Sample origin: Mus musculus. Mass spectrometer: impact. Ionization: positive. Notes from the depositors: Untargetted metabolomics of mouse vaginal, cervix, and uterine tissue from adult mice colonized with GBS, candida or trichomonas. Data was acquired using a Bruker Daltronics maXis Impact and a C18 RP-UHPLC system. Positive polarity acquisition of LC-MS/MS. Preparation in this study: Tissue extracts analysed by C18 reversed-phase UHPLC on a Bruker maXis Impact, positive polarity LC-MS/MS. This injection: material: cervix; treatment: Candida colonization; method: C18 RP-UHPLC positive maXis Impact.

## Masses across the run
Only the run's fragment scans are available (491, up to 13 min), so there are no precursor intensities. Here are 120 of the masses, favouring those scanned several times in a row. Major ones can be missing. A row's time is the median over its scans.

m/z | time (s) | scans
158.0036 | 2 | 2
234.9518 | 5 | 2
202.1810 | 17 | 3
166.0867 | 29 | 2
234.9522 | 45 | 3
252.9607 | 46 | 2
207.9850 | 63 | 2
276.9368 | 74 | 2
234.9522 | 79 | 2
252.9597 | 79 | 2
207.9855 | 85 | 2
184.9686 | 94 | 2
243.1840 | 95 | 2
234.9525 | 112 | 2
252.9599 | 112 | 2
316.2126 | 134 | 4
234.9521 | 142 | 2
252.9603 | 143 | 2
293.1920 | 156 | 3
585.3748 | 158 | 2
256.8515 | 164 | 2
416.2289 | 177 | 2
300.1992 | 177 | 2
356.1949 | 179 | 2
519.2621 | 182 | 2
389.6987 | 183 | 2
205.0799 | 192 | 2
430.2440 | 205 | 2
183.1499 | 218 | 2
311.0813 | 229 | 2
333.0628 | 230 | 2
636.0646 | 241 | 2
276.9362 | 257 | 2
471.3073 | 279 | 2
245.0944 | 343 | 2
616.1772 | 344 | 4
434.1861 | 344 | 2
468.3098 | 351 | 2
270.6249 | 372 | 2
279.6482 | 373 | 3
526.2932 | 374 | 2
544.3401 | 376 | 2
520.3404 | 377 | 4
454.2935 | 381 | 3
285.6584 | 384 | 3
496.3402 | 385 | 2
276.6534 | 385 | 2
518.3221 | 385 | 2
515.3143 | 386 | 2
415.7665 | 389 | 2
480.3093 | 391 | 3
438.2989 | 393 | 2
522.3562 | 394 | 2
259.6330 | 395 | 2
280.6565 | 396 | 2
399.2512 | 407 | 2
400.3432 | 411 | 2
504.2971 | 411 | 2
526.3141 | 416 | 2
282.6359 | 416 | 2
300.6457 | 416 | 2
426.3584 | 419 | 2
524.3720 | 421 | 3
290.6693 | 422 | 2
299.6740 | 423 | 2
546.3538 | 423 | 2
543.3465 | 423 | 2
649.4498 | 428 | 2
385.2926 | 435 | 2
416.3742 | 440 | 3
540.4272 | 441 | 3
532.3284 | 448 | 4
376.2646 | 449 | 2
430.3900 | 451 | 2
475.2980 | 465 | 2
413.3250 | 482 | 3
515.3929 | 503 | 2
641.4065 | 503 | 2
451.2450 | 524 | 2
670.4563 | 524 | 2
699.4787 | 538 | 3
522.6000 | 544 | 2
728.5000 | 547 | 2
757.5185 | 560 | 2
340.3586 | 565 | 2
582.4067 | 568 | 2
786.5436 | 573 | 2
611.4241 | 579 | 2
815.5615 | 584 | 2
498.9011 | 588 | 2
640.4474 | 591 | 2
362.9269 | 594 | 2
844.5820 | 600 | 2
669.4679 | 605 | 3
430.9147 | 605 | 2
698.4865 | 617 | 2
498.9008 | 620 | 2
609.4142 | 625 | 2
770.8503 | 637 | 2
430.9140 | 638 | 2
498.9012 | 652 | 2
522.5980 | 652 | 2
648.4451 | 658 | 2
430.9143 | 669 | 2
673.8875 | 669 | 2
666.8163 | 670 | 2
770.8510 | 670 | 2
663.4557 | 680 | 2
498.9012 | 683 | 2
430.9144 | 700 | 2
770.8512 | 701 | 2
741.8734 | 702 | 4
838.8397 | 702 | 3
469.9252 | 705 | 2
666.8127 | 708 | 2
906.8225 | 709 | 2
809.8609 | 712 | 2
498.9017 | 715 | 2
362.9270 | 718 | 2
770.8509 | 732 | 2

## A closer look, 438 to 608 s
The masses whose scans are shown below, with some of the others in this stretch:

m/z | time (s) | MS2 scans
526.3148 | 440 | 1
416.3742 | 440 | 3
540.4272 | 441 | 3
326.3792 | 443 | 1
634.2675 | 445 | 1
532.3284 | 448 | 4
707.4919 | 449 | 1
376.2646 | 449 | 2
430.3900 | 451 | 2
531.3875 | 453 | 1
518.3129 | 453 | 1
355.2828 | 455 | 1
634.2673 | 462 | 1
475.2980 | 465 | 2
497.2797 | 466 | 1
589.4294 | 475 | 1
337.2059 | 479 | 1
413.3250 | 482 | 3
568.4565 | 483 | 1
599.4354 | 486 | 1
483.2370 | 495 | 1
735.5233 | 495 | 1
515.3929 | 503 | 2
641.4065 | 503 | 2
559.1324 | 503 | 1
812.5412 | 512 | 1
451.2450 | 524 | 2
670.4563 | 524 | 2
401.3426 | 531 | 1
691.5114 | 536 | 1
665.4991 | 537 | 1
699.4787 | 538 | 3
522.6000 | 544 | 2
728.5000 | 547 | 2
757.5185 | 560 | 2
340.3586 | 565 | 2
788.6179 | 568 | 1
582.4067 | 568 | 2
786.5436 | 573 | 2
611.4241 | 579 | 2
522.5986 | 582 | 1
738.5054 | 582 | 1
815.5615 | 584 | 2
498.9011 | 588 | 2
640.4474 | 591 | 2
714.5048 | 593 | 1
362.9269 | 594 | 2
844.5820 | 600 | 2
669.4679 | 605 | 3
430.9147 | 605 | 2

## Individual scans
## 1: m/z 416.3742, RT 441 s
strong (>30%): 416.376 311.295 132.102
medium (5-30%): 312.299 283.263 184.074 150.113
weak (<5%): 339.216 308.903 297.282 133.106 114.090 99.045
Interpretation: Tentatively CCCCCCCCCCCCCCCCCC(=O)OCCN(CCO)CCO or a related isomer (C24H49NO4, [M+H]+). Estimated probability 0.62.
Peak formulas, by exact mass: m/z 132.102 C6H14NO2+; m/z 150.113 C6H16NO3+; m/z 283.263 C18H35O2+ loss of C6H15NO2; m/z 311.295 C20H39O2+ loss of C4H11NO2; m/z 416.376 precursor

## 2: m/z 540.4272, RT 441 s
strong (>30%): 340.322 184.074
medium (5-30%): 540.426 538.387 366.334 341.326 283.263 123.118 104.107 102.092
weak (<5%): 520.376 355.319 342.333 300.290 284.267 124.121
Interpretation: Small ions: 123.118 C9H15+, 104.107 C5H14NO+, 102.092 C5H12NO+.

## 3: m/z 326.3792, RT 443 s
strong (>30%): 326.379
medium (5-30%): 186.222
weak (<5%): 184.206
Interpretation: Tentatively Didecyl-dimethylammonium, CCCCCCCCCC[N+](C)(C)CCCCCCCCCC or a related isomer (C22H48N, [M]+). Estimated probability 0.63. Class: Organonitrogen compounds. A better scan would help confirm this.
Peak formulas, by exact mass: m/z 184.206 C12H26N+ loss of C10H22; m/z 186.222 C12H28N+ loss of C10H20; m/z 326.379 precursor

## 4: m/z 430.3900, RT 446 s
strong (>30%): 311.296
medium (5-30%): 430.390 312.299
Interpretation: Tentatively bis(2-hydroxyethyl)-methyl-(2-octadecanoyloxyethyl)azanium, CCCCCCCCCCCCCCCCCC(=O)OCC[N+](C)(CCO)CCO or a related isomer (C25H52NO4, [M]+). Estimated probability 0.62.
Peak formulas, by exact mass: m/z 311.296 C20H39O2+ loss of C5H13NO2; m/z 430.390 precursor

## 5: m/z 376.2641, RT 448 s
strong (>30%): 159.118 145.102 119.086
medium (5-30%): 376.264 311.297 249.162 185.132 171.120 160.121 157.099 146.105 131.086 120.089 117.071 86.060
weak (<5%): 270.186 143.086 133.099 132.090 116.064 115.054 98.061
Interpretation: Best ion formula, uncertain: C26H34NO+. Estimated probability 0.58.
Peak formulas, by exact mass: m/z 86.060 C4H8NO+; m/z 117.071 C9H9+; m/z 119.086 C9H11+; m/z 131.086 C10H11+; m/z 143.086 C11H11+; m/z 145.102 C11H13+; m/z 159.118 C12H15+; m/z 376.264 precursor

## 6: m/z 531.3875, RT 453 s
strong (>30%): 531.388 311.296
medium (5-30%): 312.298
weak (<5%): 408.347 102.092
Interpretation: Likely formula C27H56O8 ([M+Na]+, ion C27H56NaO8+). Estimated probability 0.71. Class: Organooxygen compounds. This ion alone may not settle the call.
Peak formulas, by exact mass: m/z 311.296 C20H39O2+; m/z 531.388 precursor

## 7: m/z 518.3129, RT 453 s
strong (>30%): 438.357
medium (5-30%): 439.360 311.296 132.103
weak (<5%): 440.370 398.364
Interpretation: Likely formula C24H49NO7S ([M+Na]+, ion C24H49NNaO7S+). Estimated probability 0.89.
Peak formulas, by exact mass: m/z 132.103 C6H14NO2+; m/z 311.296 C20H39O2+; m/z 438.357 C24H49NNaO4+ loss of SO3
Candidates for C24H49NO7S [M+Na]+, with the chance of each: CCCCCCCCCCCCCCCCCC(=O)OCCN(CCO)CCOS(=O)(=O)O (in silico): 21%; not listed: 79%

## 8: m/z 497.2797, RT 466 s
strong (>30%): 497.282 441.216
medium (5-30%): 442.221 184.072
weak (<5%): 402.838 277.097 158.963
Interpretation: [M+H]+ of C24H40N4O5S; best candidate, uncertain: Cc1c(C)c(S(=O)(=O)NC(N)=NCCCC(N)C(=O)OC(C)(C)C)c(C)c2c1OC(C)(C)CC2. A better scan would help confirm this. Estimated probability 0.53.
Peak formulas, by exact mass: m/z 277.097 C9H17N4O4S+; m/z 441.216 C20H33N4O5S+ loss of C4H8; m/z 497.282 precursor
Candidates for C24H40N4O5S [M+H]+, with the chance of each: Cc1c(C)c(S(=O)(=O)NC(N)=NCCCC(N)C(=O)OC(C)(C)C)c(C)c2c1OC(C)(C)CC2: 53%; not listed: 47%

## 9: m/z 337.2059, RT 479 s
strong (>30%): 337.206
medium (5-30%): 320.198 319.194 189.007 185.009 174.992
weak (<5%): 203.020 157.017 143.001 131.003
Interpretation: Best ion formula, uncertain: C19H30ClN2O+. A better scan would help confirm this.

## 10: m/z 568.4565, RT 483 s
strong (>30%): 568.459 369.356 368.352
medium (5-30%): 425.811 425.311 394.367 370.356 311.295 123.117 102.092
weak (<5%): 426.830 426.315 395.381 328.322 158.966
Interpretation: Likely formula C33H61NO6 ([M+H]+, ion C33H62NO6+). Estimated probability 0.84.
Peak formulas, by exact mass: m/z 102.092 C5H12NO+; m/z 123.117 C9H15+; m/z 311.295 C20H39O2+; m/z 328.322 C20H42NO2+; m/z 368.352 C23H46NO2+; m/z 568.459 precursor
Candidates for C33H61NO6 [M+H]+, with the chance of each: CCCCCCCCCCCCCCCCCC(=O)OCCN1C(C)(C)CC(OC(=O)CCC(=O)O)CC1(C)C (in silico): 21%; not listed: 79%

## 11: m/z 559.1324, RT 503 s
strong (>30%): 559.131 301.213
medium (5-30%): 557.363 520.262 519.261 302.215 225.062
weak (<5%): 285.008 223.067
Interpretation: Ranked ion formulas (unconfirmed): C18H34NaO14P2+, score 0.11.

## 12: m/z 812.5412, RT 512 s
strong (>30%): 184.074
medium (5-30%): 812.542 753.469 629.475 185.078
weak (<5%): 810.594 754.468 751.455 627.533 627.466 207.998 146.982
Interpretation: Best ion formula, uncertain: C44H79NO10P+. A better scan would help confirm this. Estimated probability 0.85.
Peak formulas, by exact mass: m/z 184.074 C5H15NO4P+; m/z 629.475 C32H70O9P+ loss of C12H9NO; m/z 753.469 C41H70O10P+ loss of C3H9N; m/z 812.542 precursor

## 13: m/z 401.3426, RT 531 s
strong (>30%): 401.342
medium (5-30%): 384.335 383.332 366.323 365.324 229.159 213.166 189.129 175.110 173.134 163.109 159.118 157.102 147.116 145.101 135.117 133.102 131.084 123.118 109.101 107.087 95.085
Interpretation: The ion is C27H45O2+. Estimated probability 0.97. Class: Steroids and steroid derivatives. A better scan would help confirm this.
Peak formulas, by exact mass: m/z 95.085 C7H11+; m/z 107.087 C8H11+; m/z 109.101 C8H13+; m/z 123.118 C9H15+; m/z 133.102 C10H13+; m/z 135.117 C10H15+; m/z 145.101 C11H13+; m/z 157.102 C12H13+; m/z 173.134 C13H17+; m/z 229.159 C16H21O+ loss of C11H24O; m/z 383.332 C27H43O+ loss of H2O; m/z 401.342 precursor
Candidates for C27H44O2 [M+H]+, with the chance of each: alfacalcidol, C=C1C(=CC=C2CCCC3(C)C2CCC3C(C)CCCC(C)C)CC(O)CC1O: 24%; CC(C)CCCC(C)C1CCC2C3CC(=O)OC45CC4CCC5(C)C3CCC12C: 7%; 25-epoxycholesterol, CC(CCC1OC1(C)C)C1CCC2C3CC=C4CC(O)CCC4(C)C3CCC12C: 6%; CC(C)CCCC(C)C1CCC2C3CCC45OC4C(=O)CCC5(C)C3CCC12C: 6%; 7-Oxocholesterol, CC(C)CCCC(C)C1CCC2C3C(=O)C=C4CC(O)CCC4(C)C3CCC12C: 4%; not listed: 53%

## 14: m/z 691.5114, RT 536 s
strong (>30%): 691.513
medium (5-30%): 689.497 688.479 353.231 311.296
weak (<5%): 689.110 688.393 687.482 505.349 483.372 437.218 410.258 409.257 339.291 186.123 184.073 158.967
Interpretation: Likely formula C39H72O8 ([M+Na]+, ion C39H72NaO8+).

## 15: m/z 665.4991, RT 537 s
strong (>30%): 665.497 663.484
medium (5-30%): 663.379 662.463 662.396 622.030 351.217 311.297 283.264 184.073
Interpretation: Best ion formula, uncertain: C37H70NaO8+. A better scan would help confirm this.

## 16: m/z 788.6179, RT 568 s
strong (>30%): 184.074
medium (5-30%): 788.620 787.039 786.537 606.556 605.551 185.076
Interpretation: PC 36:1, C44H86NO8P, [M+H]+; phosphatidylcholine by its class-specific fragments. Sum composition; the individual chains are not resolved.
Peak formulas, by exact mass: m/z 184.074 C5H15NO4P+; m/z 605.551 C39H73O4+ loss of C5H14NO4P; m/z 788.620 precursor

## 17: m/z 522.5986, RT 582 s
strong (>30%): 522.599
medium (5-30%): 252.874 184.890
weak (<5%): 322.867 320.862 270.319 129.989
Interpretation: Best ion formula, uncertain: C36H76N+. A better scan would help confirm this.

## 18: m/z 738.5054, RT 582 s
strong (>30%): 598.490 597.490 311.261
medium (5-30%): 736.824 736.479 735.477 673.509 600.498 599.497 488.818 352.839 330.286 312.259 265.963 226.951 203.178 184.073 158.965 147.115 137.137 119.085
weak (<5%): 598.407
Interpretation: The ion is C41H73NO8P+. Estimated probability 1.00. Class: Glycerophospholipids.
Peak formulas, by exact mass: m/z 119.085 C9H11+; m/z 311.261 C22H33N+•; m/z 597.490 C39H65O4+ loss of C2H8NO4P; m/z 600.498 C38H66NO4+ loss of C3H7O4P

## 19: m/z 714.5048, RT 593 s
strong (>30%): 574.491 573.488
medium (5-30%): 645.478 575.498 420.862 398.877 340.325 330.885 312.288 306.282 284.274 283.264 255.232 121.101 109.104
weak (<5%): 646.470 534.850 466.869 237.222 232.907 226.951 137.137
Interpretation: Fragments are those of a phosphatidylethanolamine. Mass fits PE 34:3, C39H72NO8P, as [M+H]+.
Peak formulas, by exact mass: m/z 121.101 C9H13+; m/z 237.222 C16H29O+; m/z 255.232 C16H31O2+; m/z 283.264 C18H35O2+; m/z 573.488 C37H65O4+ loss of C2H8NO4P

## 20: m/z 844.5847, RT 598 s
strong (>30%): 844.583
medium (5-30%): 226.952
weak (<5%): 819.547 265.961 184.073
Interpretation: Best ion formula, uncertain: C49H83NO8P+. A better scan would help confirm this.

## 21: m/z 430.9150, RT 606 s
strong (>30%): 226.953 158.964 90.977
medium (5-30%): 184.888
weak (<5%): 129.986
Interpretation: Likely salt cluster ion. Estimated probability 0.84.

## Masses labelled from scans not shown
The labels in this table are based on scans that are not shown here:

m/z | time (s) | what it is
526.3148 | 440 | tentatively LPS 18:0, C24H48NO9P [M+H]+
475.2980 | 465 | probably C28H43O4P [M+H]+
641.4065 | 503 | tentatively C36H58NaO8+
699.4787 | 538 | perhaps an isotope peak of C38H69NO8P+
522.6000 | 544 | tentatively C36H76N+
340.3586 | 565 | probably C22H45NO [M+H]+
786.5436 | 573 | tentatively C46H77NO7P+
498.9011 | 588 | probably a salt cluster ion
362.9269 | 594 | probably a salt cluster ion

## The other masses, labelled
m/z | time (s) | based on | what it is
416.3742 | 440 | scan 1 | tentatively CCCCCCCCCCCCCCCCCC(=O)OCCN(CCO)CCO or an isomer, C24H49NO4 [M+H]+, usually a lab contaminant
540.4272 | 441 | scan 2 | unlabelled
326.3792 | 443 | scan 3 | tentatively Didecyl-dimethylammonium or an isomer, C22H48N [M]+, usually a lab contaminant
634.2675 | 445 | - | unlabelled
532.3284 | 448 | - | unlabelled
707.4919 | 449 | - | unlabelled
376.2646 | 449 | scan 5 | tentatively C26H34NO+
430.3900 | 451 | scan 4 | tentatively bis(2-hydroxyethyl)-methyl-(2-octadecanoyloxyethyl)azanium or an isomer, C25H52NO4 [M]+, usually a lab contaminant
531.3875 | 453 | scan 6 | probably C27H56O8 [M+Na]+
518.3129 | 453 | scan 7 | probably C24H49NO7S [M+Na]+
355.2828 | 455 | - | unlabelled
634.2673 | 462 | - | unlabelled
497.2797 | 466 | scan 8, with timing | tentatively Cc1c(C)c(S(=O)(=O)NC(N)=NCCCC(N)C(=O)OC(C)(C)C)c(C)c2c1OC(C)(C)CC2, C24H40N4O5S [M+H]+, though it may just be [M+Na]+ of the molecule that gives 475.2980 (C28H43O4P)
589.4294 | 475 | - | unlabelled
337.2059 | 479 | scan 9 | tentatively C19H30ClN2O+
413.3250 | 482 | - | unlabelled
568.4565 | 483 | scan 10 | probably C33H61NO6 [M+H]+
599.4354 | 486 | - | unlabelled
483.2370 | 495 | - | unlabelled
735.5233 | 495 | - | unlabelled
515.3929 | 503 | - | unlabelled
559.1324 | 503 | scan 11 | unlabelled
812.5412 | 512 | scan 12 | tentatively C44H79NO10P+
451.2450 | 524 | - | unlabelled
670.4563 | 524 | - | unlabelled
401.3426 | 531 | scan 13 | probably C27H45O2+
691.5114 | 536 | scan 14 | probably C39H72O8 [M+Na]+
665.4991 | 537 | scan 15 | tentatively C37H70NaO8+
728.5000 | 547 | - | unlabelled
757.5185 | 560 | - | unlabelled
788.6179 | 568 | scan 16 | PC 36:1, C44H86NO8P [M+H]+
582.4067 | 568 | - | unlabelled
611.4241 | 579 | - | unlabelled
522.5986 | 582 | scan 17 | tentatively C36H76N+
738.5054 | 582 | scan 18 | C41H73NO8P+
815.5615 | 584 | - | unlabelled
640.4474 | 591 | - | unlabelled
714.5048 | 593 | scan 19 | PE 34:3, C39H72NO8P [M+H]+
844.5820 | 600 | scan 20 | tentatively C49H83NO8P+
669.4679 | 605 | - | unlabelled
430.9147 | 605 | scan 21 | probably a salt cluster ion